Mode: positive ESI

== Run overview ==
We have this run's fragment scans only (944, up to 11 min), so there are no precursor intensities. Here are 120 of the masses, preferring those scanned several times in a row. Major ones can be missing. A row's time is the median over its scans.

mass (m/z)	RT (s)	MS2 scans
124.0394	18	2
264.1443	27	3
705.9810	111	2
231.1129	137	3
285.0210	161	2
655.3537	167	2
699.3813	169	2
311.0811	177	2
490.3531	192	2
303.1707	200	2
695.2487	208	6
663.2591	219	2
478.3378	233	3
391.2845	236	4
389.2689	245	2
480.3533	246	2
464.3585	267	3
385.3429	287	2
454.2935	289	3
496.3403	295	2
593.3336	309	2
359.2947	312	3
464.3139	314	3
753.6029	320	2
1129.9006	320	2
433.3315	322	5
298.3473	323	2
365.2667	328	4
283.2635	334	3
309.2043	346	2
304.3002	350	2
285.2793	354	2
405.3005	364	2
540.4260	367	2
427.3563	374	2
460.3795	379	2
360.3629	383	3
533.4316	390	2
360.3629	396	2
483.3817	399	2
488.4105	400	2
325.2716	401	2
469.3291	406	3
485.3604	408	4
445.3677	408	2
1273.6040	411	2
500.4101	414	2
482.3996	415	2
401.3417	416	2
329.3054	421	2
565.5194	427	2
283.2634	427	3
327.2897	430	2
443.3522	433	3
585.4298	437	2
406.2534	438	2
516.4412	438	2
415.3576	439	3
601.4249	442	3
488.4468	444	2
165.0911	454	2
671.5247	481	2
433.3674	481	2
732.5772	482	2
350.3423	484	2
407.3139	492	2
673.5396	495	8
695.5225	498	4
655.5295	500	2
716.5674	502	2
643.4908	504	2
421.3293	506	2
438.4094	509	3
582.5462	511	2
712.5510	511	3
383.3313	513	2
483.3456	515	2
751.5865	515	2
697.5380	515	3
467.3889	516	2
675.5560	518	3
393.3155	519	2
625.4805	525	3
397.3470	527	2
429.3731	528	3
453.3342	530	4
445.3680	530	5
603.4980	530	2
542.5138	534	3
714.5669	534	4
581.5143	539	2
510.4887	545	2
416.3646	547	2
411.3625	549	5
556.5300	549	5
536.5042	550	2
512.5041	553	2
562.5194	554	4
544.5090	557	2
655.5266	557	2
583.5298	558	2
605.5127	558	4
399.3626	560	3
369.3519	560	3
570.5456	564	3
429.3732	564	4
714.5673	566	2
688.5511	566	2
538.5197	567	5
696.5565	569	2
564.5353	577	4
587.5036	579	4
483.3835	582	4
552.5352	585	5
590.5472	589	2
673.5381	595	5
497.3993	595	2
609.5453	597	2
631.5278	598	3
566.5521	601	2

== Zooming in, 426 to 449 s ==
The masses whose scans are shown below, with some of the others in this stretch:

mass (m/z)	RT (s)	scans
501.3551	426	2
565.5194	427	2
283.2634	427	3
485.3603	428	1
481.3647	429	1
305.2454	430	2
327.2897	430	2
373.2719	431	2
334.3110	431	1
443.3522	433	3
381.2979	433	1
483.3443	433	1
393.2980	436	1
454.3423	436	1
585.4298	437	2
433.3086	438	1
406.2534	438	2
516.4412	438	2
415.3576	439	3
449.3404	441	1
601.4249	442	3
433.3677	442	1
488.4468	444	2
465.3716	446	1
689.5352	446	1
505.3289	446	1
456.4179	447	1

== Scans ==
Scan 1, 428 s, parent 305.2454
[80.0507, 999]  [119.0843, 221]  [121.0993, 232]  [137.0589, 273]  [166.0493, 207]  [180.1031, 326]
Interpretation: The ion is C18H34NaO2+. Another ion of the same compound would help confirm this.

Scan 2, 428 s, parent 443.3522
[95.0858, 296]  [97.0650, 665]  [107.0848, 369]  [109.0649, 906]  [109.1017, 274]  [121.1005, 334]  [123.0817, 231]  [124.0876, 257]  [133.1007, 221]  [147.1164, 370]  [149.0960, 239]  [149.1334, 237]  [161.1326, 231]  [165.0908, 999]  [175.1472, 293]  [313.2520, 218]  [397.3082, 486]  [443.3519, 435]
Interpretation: Likely formula C29H46O3 ([M+H]+, ion C29H47O3+). Estimated probability 1.00.
Peak formulas, by exact mass: 443.3519 C29H47O3+ precursor; 313.2520 C22H33O+ (C7H14O2 lost); 165.0908 C10H13O2+; 161.1326 C12H17+; 149.1334 C11H17+; 149.0960 C10H13O+; 147.1164 C11H15+; 133.1007 C10H13+; 121.1005 C9H13+; 109.1017 C8H13+; 109.0649 C7H9O+; 107.0848 C8H11+; 97.0650 C6H9O+; 95.0858 C7H11+

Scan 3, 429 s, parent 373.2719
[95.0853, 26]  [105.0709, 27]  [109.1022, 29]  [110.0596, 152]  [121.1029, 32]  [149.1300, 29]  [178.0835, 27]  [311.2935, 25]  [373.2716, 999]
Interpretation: Ion formula probably C22H38NaO3+. Another ion of the same compound would help confirm this.

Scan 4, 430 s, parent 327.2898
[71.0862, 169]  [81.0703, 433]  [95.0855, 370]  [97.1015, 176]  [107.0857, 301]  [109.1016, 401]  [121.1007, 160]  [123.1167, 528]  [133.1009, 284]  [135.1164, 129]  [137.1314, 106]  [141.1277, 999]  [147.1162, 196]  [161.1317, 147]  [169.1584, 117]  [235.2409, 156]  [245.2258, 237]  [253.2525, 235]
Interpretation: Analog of FA 18:2 ethyl ester; mass difference +18.0106, +H2O. That gives C20H39O3+. The scaffold is a hypothesis.
Peak formulas, by exact mass: 245.2258 C18H29+; 169.1584 C11H21O+ (C9H18O2 lost); 161.1317 C12H17+; 147.1162 C11H15+; 141.1277 C9H17O+ (C11H22O2 lost); 135.1164 C10H15+; 133.1009 C10H13+; 123.1167 C9H15+; 121.1007 C9H13+; 109.1016 C8H13+; 107.0857 C8H11+; 97.1015 C7H13+; 95.0855 C7H11+; 81.0703 C6H9+

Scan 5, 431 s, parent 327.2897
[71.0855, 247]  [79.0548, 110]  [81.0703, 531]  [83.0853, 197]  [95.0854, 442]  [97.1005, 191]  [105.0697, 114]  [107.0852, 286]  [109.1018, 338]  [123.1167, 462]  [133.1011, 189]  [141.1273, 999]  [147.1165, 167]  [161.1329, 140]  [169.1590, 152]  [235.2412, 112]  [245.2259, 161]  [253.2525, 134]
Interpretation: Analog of FA 18:2 ethyl ester; mass difference +18.0106, +H2O. That gives C20H39O3+. Treat the relationship as a lead only.
Peak formulas, by exact mass: 245.2259 C18H29+; 169.1590 C11H21O+ (C9H18O2 lost); 161.1329 C12H17+; 147.1165 C11H15+; 141.1273 C9H17O+ (C11H22O2 lost); 133.1011 C10H13+; 123.1167 C9H15+; 109.1018 C8H13+; 107.0852 C8H11+; 105.0697 C8H9+; 97.1005 C7H13+; 95.0854 C7H11+; 83.0853 C6H11+; 81.0703 C6H9+; 79.0548 C6H7+

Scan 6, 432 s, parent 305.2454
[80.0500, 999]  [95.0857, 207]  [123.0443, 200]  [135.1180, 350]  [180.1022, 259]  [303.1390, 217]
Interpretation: The ion is C18H34NaO2+. Another ion of the same compound would help confirm this.

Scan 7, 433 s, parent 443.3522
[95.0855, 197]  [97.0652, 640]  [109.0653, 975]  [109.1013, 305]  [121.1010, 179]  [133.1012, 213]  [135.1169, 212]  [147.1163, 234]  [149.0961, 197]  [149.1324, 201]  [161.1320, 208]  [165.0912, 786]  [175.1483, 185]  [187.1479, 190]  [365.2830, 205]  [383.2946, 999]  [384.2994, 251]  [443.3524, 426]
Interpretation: Likely formula C29H46O3 ([M+H]+, ion C29H47O3+). Estimated probability 0.85.
Peak formulas, by exact mass: 443.3524 C29H47O3+ precursor; 383.2946 C26H39O2+ (C3H8O lost); 365.2830 C26H37O+; 187.1479 C14H19+; 175.1483 C13H19+; 165.0912 C10H13O2+; 161.1320 C12H17+; 149.1324 C11H17+; 149.0961 C10H13O+; 147.1163 C11H15+; 135.1169 C10H15+; 133.1012 C10H13+; 121.1010 C9H13+; 109.1013 C8H13+; 109.0653 C7H9O+; 97.0652 C6H9O+; 95.0855 C7H11+
Candidates for C29H46O3 [M+H]+, with the chance of each: C=CC(CCC(C)C1CCC2C3CCC4=CC(=O)CCC4(C)C3CCC12C)(OO)C(C)C 25%; CC12CCC(=O)C=C1CCC1C2CCC2(C)C(CCCCCCCCCC(=O)O)CCC12 4%; Testosterone decanoate, CCCCCCCCCC(=O)OC1CCC2C3CCC4=CC(=O)CCC4(C)C3CCC12C 4%; CCC(CCC(C)C1CCC2C3CCC4=CC(=O)CCC4(C)C3CCC12C)C(C)C(=O)O 3%; none of these 64%

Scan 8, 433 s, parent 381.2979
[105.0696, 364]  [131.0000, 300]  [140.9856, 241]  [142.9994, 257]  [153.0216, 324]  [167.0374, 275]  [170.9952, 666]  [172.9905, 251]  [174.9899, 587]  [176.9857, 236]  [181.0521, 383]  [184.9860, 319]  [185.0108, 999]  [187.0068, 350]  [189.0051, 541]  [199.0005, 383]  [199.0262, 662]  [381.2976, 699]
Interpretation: Fragments with one fitting formula: 105.0696 C8H9+.

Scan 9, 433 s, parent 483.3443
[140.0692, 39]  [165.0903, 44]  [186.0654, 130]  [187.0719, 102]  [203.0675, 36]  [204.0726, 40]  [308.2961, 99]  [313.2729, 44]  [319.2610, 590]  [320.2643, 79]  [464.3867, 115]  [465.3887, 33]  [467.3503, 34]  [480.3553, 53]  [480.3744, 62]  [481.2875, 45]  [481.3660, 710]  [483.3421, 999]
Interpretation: Ion formula probably C29H48NaO4+. Another ion of the same compound would help confirm this.

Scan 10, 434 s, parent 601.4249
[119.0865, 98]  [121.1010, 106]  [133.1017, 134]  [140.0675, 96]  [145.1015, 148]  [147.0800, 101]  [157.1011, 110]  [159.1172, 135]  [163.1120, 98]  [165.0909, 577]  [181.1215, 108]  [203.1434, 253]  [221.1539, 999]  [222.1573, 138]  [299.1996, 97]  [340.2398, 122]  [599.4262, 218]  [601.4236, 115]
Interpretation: The ion is C40H57O4+. Estimated probability 1.00. Class: Prenol lipids.
Peak formulas, by exact mass: 601.4236 C40H57O4+ precursor; 340.2398 C23H32O2+•; 221.1539 C14H21O2+; 203.1434 C14H19O+; 181.1215 C11H17O2+; 165.0909 C10H13O2+; 163.1120 C11H15O+; 159.1172 C12H15+; 157.1011 C12H13+; 147.0800 C10H11O+; 145.1015 C11H13+; 133.1017 C10H13+; 121.1010 C9H13+; 119.0865 C9H11+

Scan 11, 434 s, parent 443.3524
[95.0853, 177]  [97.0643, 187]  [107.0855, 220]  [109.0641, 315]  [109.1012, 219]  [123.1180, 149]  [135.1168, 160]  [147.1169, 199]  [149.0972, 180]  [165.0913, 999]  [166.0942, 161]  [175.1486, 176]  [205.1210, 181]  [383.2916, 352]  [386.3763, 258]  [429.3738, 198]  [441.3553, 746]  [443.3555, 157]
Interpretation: The ion is C29H47O3+. Estimated probability 0.91.
Peak formulas, by exact mass: 443.3555 C29H47O3+ precursor; 175.1486 C13H19+; 165.0913 C10H13O2+; 147.1169 C11H15+; 135.1168 C10H15+; 109.1012 C8H13+; 109.0641 C7H9O+; 107.0855 C8H11+; 97.0643 C6H9O+; 95.0853 C7H11+

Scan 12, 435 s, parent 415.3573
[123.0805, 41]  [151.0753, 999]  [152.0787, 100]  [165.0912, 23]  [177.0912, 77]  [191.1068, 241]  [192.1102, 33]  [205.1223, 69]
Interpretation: Ion formula probably C28H47O2+. Estimated probability 0.87.
Peak formulas, by exact mass: 205.1223 C13H17O2+; 191.1068 C12H15O2+; 177.0912 C11H13O2+; 151.0753 C9H11O2+; 123.0805 C8H11O+

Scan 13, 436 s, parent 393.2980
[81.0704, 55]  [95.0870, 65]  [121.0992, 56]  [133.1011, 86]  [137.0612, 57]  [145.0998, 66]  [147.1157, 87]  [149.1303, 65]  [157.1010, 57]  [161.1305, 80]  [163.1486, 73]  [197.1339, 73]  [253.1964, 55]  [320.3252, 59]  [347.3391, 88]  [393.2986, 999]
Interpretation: Ion formula probably C22H42NaO4+. Another ion of the same compound would help confirm this. Estimated probability 0.73.
Peak formulas, by exact mass: 393.2986 C22H42NaO4+ precursor; 163.1486 C12H19+; 157.1010 C12H13+; 133.1011 C10H13+; 81.0704 C6H9+

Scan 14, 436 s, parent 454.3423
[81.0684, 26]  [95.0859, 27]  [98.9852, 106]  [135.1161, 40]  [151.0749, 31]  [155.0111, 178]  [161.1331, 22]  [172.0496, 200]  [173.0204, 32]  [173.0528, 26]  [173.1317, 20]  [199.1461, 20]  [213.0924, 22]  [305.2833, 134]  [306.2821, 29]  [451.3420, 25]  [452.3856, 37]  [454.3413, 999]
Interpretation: Fragments with one fitting formula: 95.0859 C7H11+.

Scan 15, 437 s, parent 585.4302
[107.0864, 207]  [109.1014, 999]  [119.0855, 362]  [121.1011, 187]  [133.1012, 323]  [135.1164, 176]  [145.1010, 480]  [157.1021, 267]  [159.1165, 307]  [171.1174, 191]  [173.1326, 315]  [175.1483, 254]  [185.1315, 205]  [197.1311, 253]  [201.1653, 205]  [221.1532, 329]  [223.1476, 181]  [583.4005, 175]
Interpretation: Likely formula C40H56O3 ([M+H]+, ion C40H57O3+). Estimated probability 0.82. Class: Prenol lipids.
Peak formulas, by exact mass: 223.1476 C17H19+; 221.1532 C14H21O2+; 175.1483 C13H19+; 173.1326 C13H17+; 171.1174 C13H15+; 159.1165 C12H15+; 157.1021 C12H13+; 145.1010 C11H13+; 135.1164 C10H15+; 133.1012 C10H13+; 121.1011 C9H13+; 119.0855 C9H11+; 109.1014 C8H13+; 107.0864 C8H11+
Candidates for C40H56O3 [M+H]+, with the chance of each: Antheraxanthin, CC(C=CC=C(C)C=CC1=C(C)CC(O)CC1(C)C)=CC=CC=C(C)C=CC=C(C)C=CC12OC1(C)CC(O)CC2(C)C 24%; capsanthin, CC(C=CC=C(C)C=CC(=O)C1(C)CC(O)CC1(C)C)=CC=CC=C(C)C=CC=C(C)C=CC1=C(C)CC(O)CC1(C)C 21%; CC(=O)CCCC(C)(C)C(=O)C=CC(C)=CC=CC(C)=CC=CC=C(C)C=CC=C(C)C=CC12OC1(C)CCCC2(C)C 4%; none of these 51%

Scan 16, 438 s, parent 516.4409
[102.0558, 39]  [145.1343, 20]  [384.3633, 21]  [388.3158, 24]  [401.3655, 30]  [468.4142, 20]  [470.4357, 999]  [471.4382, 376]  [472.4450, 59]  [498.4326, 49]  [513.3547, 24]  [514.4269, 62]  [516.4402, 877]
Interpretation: Likely formula C33H57NO3 ([M+H]+, ion C33H58NO3+). Estimated probability 0.94.
Peak formulas, by exact mass: 516.4402 C33H58NO3+ precursor; 470.4357 C32H56NO+ (CH2O2 lost)

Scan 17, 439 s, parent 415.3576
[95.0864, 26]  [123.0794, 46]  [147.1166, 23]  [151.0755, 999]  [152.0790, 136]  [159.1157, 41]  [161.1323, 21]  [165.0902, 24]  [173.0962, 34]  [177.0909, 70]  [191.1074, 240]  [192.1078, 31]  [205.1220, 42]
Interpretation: Ion formula probably C28H47O2+. Estimated probability 0.87.
Peak formulas, by exact mass: 205.1220 C13H17O2+; 191.1074 C12H15O2+; 177.0909 C11H13O2+; 151.0755 C9H11O2+
Candidates for C28H46O2 [M+H]+, with the chance of each: CC(C)=CCCC(C)CCCC(C)CCCC1(C)CCc2cc(O)c(C)c(C)c2O1 28%; CC(C)=CCCC(C)CCCC(C)CCCC1(C)CCc2c(C)c(O)cc(C)c2O1 13%; none of these 59%

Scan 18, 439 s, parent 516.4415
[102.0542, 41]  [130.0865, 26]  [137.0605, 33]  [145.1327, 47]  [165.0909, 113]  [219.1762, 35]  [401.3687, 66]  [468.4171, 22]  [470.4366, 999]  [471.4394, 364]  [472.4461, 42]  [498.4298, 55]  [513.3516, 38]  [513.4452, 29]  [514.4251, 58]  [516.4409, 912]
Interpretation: Likely formula C33H57NO3 ([M+H]+, ion C33H58NO3+). Estimated probability 0.93.
Peak formulas, by exact mass: 516.4409 C33H58NO3+ precursor; 498.4298 C33H56NO2+ (H2O lost); 470.4366 C32H56NO+ (CH2O2 lost); 165.0909 C10H13O2+; 102.0542 C4H8NO2+

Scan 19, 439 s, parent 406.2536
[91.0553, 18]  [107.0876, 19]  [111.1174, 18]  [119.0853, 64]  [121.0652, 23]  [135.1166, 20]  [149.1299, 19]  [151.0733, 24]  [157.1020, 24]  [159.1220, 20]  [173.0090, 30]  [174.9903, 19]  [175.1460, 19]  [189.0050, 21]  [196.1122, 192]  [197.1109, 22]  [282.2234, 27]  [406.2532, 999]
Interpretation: Likely diAMS, CC(C)(c1ccccc1)c1ccc(Nc2ccc(C(C)(C)c3ccccc3)cc2)cc1 or a close isomer (C30H31N, [M+H]+). Estimated probability 0.76.
Peak formulas, by exact mass: 406.2532 C30H32N+ precursor; 196.1122 C14H14N+; 157.1020 C12H13+; 135.1166 C10H15+; 119.0853 C9H11+; 111.1174 C8H15+
Candidates for C30H31N [M+H]+, with the chance of each: diAMS, CC(C)(c1ccccc1)c1ccc(Nc2ccc(C(C)(C)c3ccccc3)cc2)cc1 47%; none of these 53%

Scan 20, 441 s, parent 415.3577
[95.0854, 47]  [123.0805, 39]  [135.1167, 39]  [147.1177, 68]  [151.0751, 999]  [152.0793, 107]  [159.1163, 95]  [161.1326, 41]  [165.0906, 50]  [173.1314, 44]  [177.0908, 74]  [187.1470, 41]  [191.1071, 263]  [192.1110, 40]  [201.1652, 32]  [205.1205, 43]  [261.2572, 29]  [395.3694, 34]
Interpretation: Ion formula probably C28H47O2+. Estimated probability 0.87. Class: Prenol lipids.
Peak formulas, by exact mass: 191.1071 C12H15O2+; 177.0908 C11H13O2+; 165.0906 C10H13O2+; 161.1326 C12H17+; 159.1163 C12H15+; 151.0751 C9H11O2+; 147.1177 C11H15+; 95.0854 C7H11+
Candidates for C28H46O2 [M+H]+, with the chance of each: CC(C)=CCCC(C)CCCC(C)CCCC1(C)CCc2cc(O)c(C)c(C)c2O1 28%; CC(C)=CCCC(C)CCCC(C)CCCC1(C)CCc2c(C)c(O)cc(C)c2O1 13%; none of these 59%

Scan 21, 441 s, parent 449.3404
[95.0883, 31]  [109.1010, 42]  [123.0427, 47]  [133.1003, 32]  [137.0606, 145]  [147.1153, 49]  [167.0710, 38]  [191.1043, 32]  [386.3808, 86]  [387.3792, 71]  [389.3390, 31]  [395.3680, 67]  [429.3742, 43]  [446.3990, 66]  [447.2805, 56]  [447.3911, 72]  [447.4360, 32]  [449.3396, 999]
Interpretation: Fragments with one fitting formula: 109.1010 C8H13+.

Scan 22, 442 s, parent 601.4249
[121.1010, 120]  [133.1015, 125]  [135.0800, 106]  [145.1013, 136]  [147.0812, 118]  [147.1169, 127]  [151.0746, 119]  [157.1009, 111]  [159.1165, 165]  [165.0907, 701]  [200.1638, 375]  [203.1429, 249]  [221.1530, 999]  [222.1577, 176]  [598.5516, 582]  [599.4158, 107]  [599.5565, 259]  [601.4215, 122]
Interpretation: Ion formula probably C40H57O4+. A better scan would help confirm this. Estimated probability 0.76.
Peak formulas, by exact mass: 221.1530 C14H21O2+; 203.1429 C14H19O+; 165.0907 C10H13O2+; 159.1165 C12H15+; 157.1009 C12H13+; 151.0746 C9H11O2+; 147.1169 C11H15+; 147.0812 C10H11O+; 145.1013 C11H13+; 135.0800 C9H11O+; 133.1015 C10H13+; 121.1010 C9H13+

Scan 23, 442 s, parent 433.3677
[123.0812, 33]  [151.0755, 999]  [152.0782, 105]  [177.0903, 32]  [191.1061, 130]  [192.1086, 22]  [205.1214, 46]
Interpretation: Likely formula C28H48O3 ([M+H]+, ion C28H49O3+). Estimated probability 0.96. Class: Prenol lipids.
Peak formulas, by exact mass: 205.1214 C13H17O2+; 191.1061 C12H15O2+; 151.0755 C9H11O2+

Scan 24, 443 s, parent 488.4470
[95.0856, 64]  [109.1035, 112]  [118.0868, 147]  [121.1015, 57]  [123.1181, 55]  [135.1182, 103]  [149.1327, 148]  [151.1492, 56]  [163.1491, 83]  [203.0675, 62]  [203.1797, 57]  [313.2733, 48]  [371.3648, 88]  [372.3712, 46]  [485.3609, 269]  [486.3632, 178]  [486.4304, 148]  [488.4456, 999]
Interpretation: Fragments with one fitting formula: 149.1327 C11H17+, 121.1015 C9H13+, 95.0856 C7H11+.

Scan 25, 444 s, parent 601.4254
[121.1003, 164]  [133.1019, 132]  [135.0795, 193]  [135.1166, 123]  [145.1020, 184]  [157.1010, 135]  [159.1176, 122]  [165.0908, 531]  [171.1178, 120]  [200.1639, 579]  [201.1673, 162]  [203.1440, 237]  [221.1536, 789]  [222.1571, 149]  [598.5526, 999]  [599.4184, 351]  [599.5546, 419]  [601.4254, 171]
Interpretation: Ion formula probably C40H57O4+.

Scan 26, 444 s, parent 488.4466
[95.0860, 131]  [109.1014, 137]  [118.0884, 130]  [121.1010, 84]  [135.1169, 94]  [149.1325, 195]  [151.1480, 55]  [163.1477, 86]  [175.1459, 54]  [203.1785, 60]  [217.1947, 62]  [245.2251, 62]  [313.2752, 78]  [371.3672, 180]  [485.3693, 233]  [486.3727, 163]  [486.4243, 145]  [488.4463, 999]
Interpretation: Ion formula probably C32H58NO2+. This spectrum alone may not be enough to confirm it.

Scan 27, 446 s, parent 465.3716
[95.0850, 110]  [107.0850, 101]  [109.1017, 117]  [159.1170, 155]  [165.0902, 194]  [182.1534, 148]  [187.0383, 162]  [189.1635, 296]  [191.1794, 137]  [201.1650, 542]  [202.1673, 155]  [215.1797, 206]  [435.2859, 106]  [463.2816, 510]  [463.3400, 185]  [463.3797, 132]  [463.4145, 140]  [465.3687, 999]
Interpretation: Fragments with one fitting formula: 159.1170 C12H15+.

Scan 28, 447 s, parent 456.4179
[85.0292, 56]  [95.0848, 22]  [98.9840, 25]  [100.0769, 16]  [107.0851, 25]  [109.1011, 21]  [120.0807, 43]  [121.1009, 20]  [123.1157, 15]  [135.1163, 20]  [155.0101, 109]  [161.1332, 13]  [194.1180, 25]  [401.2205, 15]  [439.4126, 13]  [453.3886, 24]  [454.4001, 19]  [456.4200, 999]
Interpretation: Fragments with one fitting formula: 121.1009 C9H13+, 120.0807 C8H10N+, 109.1011 C8H13+, 107.0851 C8H11+.

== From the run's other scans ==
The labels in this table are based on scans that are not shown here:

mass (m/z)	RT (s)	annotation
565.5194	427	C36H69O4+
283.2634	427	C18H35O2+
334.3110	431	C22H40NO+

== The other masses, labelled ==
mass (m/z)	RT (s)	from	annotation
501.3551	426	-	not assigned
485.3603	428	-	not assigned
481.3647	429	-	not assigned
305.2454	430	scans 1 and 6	probably C18H34NaO2+
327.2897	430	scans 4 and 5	C20H39O3+
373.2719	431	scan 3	tentatively C22H38NaO3+
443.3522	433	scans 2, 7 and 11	probably C29H46O3 [M+H]+
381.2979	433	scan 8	not assigned
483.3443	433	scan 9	tentatively C29H48NaO4+
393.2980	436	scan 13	tentatively C22H42NaO4+
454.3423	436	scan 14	not assigned
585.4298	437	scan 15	probably C40H56O3 [M+H]+
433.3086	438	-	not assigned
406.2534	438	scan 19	likely diAMS or an isomer, C30H31N [M+H]+, usually a lab contaminant
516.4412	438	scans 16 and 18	probably C33H57NO3 [M+H]+
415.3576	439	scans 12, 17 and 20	tentatively C28H47O2+
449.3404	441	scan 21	not assigned
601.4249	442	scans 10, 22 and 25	C40H57O4+
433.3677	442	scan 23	probably C28H48O3 [M+H]+
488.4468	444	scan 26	tentatively C32H58NO2+
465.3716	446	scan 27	not assigned
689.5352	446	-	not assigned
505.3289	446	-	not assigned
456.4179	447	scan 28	not assigned